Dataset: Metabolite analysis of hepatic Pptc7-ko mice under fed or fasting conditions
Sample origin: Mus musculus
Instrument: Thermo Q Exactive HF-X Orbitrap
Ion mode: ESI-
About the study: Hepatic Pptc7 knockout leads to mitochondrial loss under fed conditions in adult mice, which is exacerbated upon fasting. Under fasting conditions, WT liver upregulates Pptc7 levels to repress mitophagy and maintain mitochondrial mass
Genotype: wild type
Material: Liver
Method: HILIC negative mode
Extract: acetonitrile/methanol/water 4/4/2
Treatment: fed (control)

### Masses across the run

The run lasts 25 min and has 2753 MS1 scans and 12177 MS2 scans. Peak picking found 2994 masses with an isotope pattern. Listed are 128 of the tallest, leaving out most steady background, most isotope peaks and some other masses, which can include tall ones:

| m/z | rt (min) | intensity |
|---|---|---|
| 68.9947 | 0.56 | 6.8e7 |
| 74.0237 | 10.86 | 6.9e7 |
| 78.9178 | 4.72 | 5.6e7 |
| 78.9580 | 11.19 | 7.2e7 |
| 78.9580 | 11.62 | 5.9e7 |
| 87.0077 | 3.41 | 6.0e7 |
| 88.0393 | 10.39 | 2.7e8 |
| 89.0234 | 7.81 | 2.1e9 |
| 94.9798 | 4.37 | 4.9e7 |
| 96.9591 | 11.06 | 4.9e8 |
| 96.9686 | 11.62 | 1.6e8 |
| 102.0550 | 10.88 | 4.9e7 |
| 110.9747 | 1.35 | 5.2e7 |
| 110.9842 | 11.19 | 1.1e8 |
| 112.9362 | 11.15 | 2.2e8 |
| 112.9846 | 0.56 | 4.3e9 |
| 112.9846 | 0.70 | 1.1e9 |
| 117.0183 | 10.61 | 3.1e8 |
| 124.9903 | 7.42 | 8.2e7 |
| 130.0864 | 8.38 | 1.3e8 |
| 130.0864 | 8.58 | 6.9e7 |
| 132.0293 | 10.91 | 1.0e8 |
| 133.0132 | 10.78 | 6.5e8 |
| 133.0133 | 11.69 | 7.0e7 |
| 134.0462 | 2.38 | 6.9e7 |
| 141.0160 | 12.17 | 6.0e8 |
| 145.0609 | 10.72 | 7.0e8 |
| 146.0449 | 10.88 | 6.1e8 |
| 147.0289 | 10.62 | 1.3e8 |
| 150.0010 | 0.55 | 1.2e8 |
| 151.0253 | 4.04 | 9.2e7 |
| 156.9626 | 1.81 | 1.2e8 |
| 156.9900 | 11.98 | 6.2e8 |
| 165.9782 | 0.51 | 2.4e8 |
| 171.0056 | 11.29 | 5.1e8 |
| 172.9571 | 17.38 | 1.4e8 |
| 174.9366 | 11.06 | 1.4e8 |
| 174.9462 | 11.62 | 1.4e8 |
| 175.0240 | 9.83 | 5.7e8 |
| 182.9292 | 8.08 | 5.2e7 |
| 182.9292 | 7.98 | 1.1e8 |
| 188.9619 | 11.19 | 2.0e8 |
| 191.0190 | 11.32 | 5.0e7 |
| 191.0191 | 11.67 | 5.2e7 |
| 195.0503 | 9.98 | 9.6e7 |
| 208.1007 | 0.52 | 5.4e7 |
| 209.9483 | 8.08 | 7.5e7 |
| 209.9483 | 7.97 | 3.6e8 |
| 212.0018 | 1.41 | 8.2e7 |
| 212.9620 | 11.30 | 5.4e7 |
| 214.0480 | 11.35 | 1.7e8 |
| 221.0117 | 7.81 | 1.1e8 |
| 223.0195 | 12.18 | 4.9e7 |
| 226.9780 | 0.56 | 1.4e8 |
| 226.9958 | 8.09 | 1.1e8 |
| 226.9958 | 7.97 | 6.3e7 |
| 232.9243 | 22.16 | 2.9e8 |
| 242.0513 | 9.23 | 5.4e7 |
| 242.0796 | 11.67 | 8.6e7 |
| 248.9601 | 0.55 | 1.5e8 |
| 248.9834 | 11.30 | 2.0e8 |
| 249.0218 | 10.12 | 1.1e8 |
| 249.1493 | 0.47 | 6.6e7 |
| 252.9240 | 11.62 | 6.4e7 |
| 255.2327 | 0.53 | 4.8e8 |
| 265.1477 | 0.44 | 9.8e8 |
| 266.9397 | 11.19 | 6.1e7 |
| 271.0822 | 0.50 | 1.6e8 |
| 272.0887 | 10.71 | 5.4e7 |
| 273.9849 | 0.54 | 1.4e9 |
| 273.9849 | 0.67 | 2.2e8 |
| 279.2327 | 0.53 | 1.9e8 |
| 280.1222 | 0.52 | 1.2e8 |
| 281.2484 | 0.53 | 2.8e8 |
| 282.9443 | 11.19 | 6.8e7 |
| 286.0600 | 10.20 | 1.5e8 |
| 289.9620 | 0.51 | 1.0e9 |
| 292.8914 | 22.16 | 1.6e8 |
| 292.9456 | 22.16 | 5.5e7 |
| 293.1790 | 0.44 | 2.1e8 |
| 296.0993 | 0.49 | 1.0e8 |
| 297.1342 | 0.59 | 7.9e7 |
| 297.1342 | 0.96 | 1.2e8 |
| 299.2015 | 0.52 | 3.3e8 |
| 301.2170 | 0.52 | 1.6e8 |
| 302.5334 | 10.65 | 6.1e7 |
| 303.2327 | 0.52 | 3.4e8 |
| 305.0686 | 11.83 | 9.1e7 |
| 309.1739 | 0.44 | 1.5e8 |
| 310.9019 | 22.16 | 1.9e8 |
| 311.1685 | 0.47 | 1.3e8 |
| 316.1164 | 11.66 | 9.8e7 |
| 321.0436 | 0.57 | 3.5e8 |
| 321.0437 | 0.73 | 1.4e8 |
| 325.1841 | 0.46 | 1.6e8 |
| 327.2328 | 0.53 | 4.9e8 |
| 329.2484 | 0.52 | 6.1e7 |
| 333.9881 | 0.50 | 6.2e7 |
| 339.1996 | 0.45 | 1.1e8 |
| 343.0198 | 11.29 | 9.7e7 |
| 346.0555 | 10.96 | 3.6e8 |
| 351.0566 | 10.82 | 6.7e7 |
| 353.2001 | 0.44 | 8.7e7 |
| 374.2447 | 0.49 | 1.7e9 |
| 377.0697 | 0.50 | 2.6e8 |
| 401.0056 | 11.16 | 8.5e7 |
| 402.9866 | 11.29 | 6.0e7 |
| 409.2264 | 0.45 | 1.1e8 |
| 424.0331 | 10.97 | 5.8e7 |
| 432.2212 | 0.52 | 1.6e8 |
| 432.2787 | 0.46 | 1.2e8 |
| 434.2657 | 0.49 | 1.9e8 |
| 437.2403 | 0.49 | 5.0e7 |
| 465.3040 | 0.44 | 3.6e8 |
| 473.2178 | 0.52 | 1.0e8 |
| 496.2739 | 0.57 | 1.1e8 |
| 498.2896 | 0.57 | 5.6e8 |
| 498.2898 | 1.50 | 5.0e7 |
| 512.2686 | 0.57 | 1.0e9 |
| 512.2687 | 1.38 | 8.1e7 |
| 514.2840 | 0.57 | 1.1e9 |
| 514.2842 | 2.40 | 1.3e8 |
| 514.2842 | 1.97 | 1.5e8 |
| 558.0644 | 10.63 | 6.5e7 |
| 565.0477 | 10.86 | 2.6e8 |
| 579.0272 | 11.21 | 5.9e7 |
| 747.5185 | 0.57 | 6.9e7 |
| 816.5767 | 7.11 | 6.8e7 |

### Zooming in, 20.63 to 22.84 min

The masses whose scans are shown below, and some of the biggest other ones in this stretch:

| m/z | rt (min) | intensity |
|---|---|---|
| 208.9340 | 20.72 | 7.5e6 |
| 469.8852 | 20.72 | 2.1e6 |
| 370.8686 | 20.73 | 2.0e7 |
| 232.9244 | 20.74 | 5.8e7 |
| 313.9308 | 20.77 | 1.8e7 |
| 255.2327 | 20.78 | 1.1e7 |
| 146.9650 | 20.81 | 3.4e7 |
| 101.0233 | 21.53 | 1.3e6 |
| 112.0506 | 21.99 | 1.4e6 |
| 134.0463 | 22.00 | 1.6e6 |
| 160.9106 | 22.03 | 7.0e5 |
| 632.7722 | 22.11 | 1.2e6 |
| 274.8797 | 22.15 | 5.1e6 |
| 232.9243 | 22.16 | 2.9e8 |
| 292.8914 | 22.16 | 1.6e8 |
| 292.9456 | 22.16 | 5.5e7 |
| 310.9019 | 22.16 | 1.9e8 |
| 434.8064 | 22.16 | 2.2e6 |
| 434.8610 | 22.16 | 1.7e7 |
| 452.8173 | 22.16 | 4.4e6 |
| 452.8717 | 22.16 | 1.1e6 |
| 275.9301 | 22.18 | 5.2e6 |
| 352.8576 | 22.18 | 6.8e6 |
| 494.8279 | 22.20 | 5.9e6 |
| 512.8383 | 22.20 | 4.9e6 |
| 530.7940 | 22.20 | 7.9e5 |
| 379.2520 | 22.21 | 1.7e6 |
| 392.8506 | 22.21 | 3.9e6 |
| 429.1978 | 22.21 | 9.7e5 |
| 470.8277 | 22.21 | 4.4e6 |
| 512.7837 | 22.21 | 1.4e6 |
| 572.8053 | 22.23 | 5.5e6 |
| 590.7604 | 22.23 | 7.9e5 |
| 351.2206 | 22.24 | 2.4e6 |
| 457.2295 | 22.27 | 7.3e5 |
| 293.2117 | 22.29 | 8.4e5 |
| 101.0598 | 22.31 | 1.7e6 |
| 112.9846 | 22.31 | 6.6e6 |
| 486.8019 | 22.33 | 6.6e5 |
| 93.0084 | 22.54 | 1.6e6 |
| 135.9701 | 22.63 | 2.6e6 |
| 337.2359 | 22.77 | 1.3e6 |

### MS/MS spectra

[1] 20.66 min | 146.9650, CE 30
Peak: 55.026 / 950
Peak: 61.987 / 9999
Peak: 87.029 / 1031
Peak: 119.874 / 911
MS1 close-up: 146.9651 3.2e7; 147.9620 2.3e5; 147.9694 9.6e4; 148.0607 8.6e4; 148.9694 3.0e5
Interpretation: Reads as inorganic or metal-containing ion. (p = 0.65)

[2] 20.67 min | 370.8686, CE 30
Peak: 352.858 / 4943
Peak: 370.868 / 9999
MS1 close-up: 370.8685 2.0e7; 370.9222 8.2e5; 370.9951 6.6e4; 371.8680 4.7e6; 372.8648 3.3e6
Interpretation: Reads as inorganic or metal-containing ion. (p = 0.80)

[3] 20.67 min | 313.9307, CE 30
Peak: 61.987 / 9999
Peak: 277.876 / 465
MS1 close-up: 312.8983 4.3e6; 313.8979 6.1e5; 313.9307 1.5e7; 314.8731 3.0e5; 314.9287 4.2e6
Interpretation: Reads as inorganic or metal-containing ion. (p = 0.80)

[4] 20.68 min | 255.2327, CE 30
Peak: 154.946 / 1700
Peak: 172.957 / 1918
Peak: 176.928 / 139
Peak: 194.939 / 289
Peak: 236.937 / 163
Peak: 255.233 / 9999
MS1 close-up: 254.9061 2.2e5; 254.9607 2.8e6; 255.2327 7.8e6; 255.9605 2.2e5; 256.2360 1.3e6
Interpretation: Best ion formula, uncertain: C16H31O2-.

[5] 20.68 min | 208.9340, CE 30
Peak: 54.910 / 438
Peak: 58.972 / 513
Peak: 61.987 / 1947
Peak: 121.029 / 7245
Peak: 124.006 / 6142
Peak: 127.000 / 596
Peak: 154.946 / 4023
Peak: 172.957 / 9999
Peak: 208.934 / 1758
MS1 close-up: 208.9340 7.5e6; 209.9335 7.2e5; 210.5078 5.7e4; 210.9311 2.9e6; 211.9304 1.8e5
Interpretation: Reads as metal adduct ion. (p = 0.69)

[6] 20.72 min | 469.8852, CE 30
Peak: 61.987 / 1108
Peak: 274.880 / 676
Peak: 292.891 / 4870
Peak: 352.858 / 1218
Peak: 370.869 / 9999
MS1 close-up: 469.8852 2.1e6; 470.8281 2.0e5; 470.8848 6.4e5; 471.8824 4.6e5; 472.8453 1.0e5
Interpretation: Reads as inorganic or metal-containing ion. (p = 0.80)

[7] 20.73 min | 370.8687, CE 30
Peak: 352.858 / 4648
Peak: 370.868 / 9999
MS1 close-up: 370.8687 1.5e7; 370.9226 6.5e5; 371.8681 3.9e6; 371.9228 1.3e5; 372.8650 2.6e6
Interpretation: Reads as inorganic or metal-containing ion. (p = 0.80)

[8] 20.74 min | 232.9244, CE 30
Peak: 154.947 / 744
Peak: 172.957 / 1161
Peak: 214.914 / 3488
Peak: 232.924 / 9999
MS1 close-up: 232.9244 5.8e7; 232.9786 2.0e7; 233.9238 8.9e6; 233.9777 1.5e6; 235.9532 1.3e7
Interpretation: Reads as inorganic or metal-containing ion. (p = 0.80)

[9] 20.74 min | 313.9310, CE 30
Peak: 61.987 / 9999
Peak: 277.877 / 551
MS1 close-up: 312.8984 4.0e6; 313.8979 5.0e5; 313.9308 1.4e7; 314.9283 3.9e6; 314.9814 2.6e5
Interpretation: Reads as inorganic or metal-containing ion. (p = 0.80)

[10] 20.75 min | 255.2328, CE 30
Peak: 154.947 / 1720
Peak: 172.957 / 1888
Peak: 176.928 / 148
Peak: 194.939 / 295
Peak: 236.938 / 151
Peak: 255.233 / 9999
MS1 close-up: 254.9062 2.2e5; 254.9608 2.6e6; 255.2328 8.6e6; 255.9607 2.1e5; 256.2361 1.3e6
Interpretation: Best ion formula, uncertain: C16H31O2-.

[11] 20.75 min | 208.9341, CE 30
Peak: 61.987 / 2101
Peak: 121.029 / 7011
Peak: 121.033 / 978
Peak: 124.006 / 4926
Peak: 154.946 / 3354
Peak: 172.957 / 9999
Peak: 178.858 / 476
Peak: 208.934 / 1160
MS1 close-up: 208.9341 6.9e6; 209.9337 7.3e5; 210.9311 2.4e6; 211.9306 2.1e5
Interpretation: Reads as metal adduct ion. (p = 0.69)

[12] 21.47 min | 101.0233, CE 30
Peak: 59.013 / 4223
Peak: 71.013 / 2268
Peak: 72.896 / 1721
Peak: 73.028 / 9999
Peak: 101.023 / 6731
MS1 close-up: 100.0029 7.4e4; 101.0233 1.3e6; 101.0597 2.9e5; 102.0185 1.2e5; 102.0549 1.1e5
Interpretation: The ion is C4H5O3-. (p = 0.91).
Fragment ions:
- m/z 59.013 C2H3O2-
- m/z 71.013 C3H3O2-
- m/z 73.028 C3H5O2-
- m/z 101.023 C4H5O3- precursor

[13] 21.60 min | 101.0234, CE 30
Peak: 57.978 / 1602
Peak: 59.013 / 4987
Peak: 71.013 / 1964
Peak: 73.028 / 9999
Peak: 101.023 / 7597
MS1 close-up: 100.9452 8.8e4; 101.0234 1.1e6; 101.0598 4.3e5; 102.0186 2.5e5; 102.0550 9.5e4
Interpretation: The ion is C4H5O3-. (p = 0.91).
Fragment ions:
- m/z 59.013 C2H3O2-
- m/z 71.013 C3H3O2-
- m/z 73.028 C3H5O2-
- m/z 101.023 C4H5O3- precursor

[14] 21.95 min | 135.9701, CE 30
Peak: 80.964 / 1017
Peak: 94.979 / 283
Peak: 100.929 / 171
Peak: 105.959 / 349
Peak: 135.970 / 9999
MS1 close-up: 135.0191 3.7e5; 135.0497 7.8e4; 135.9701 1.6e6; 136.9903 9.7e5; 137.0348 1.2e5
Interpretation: C2H2NO4S-; most likely C2H3NO4S as [M-H]-. No structure assigned. (p = 0.95).
Fragment ions:
- m/z 80.964 HO3S-
- m/z 105.959 CNO3S-
- m/z 135.970 C2H2NO4S- precursor
Possible structures for C2H3NO4S [M-H]- (probability):
- 19% isocyanatomethanesulfonic acid, O=C=NCS(=O)(=O)O
- 5% O=C1COS(=O)(=O)N1 (in silico)
- 76% other

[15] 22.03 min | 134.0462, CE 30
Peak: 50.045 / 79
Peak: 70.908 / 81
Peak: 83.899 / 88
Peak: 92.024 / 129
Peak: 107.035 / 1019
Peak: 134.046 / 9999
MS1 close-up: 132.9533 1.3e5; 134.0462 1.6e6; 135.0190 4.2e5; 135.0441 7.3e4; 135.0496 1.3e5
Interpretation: The ion is C5H4N5-. (p = 0.99).
Fragment ions:
- m/z 92.024 C4H2N3-
- m/z 107.035 C4H3N4-
- m/z 134.046 C5H4N5- precursor

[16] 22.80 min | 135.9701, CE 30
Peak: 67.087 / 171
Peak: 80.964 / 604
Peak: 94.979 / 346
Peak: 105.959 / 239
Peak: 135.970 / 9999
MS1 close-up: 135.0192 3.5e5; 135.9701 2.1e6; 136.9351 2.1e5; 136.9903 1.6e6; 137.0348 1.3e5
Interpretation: C2H2NO4S-; most likely C2H3NO4S as [M-H]-. No structure assigned. (p = 0.94).
Fragment ions:
- m/z 80.964 HO3S-
- m/z 105.959 CNO3S-
- m/z 135.970 C2H2NO4S- precursor
Possible structures for C2H3NO4S [M-H]- (probability):
- 19% isocyanatomethanesulfonic acid, O=C=NCS(=O)(=O)O
- 5% O=C1COS(=O)(=O)N1 (in silico)
- 76% other

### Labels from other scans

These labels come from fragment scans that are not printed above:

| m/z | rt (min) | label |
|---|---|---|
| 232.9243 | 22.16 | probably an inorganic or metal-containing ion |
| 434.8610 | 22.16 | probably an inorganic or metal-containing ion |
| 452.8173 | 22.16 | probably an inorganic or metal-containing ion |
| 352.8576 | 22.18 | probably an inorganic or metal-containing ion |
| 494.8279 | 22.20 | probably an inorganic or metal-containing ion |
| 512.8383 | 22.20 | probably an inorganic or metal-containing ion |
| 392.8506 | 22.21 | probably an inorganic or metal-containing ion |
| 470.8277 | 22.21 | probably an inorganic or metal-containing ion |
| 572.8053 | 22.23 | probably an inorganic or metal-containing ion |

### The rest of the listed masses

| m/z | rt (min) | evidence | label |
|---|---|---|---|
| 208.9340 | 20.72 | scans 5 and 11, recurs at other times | probably a metal adduct ion (perhaps background, or a peak's tail) |
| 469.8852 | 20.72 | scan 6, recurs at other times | probably an inorganic or metal-containing ion (perhaps background, or a peak's tail) |
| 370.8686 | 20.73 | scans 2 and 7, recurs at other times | probably an inorganic or metal-containing ion (perhaps background, or a peak's tail) |
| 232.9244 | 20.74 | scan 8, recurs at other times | probably an inorganic or metal-containing ion (perhaps background, or a peak's tail) |
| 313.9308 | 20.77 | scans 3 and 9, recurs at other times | probably an inorganic or metal-containing ion (perhaps background, or a peak's tail) |
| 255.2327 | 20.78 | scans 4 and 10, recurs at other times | tentatively C16H31O2- (perhaps background, or a peak's tail) |
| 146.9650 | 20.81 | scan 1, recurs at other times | probably an inorganic or metal-containing ion (perhaps background, or a peak's tail) |
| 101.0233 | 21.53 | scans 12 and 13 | C4H5O3- |
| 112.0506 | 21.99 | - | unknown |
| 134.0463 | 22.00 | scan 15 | C5H4N5- |
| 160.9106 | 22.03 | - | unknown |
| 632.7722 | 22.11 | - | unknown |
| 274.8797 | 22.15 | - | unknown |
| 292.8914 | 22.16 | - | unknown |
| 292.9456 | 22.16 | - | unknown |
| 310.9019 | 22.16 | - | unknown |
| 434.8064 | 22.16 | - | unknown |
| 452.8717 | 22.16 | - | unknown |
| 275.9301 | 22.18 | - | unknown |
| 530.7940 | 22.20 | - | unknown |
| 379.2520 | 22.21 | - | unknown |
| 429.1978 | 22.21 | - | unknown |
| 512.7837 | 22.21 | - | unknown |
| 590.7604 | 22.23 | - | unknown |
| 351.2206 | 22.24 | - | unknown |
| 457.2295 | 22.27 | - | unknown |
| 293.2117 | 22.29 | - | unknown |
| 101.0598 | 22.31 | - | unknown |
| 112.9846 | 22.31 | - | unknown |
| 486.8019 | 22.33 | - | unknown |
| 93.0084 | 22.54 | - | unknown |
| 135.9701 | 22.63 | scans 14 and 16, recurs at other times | probably C2H3NO4S [M-H]- (perhaps background, or a peak's tail) |
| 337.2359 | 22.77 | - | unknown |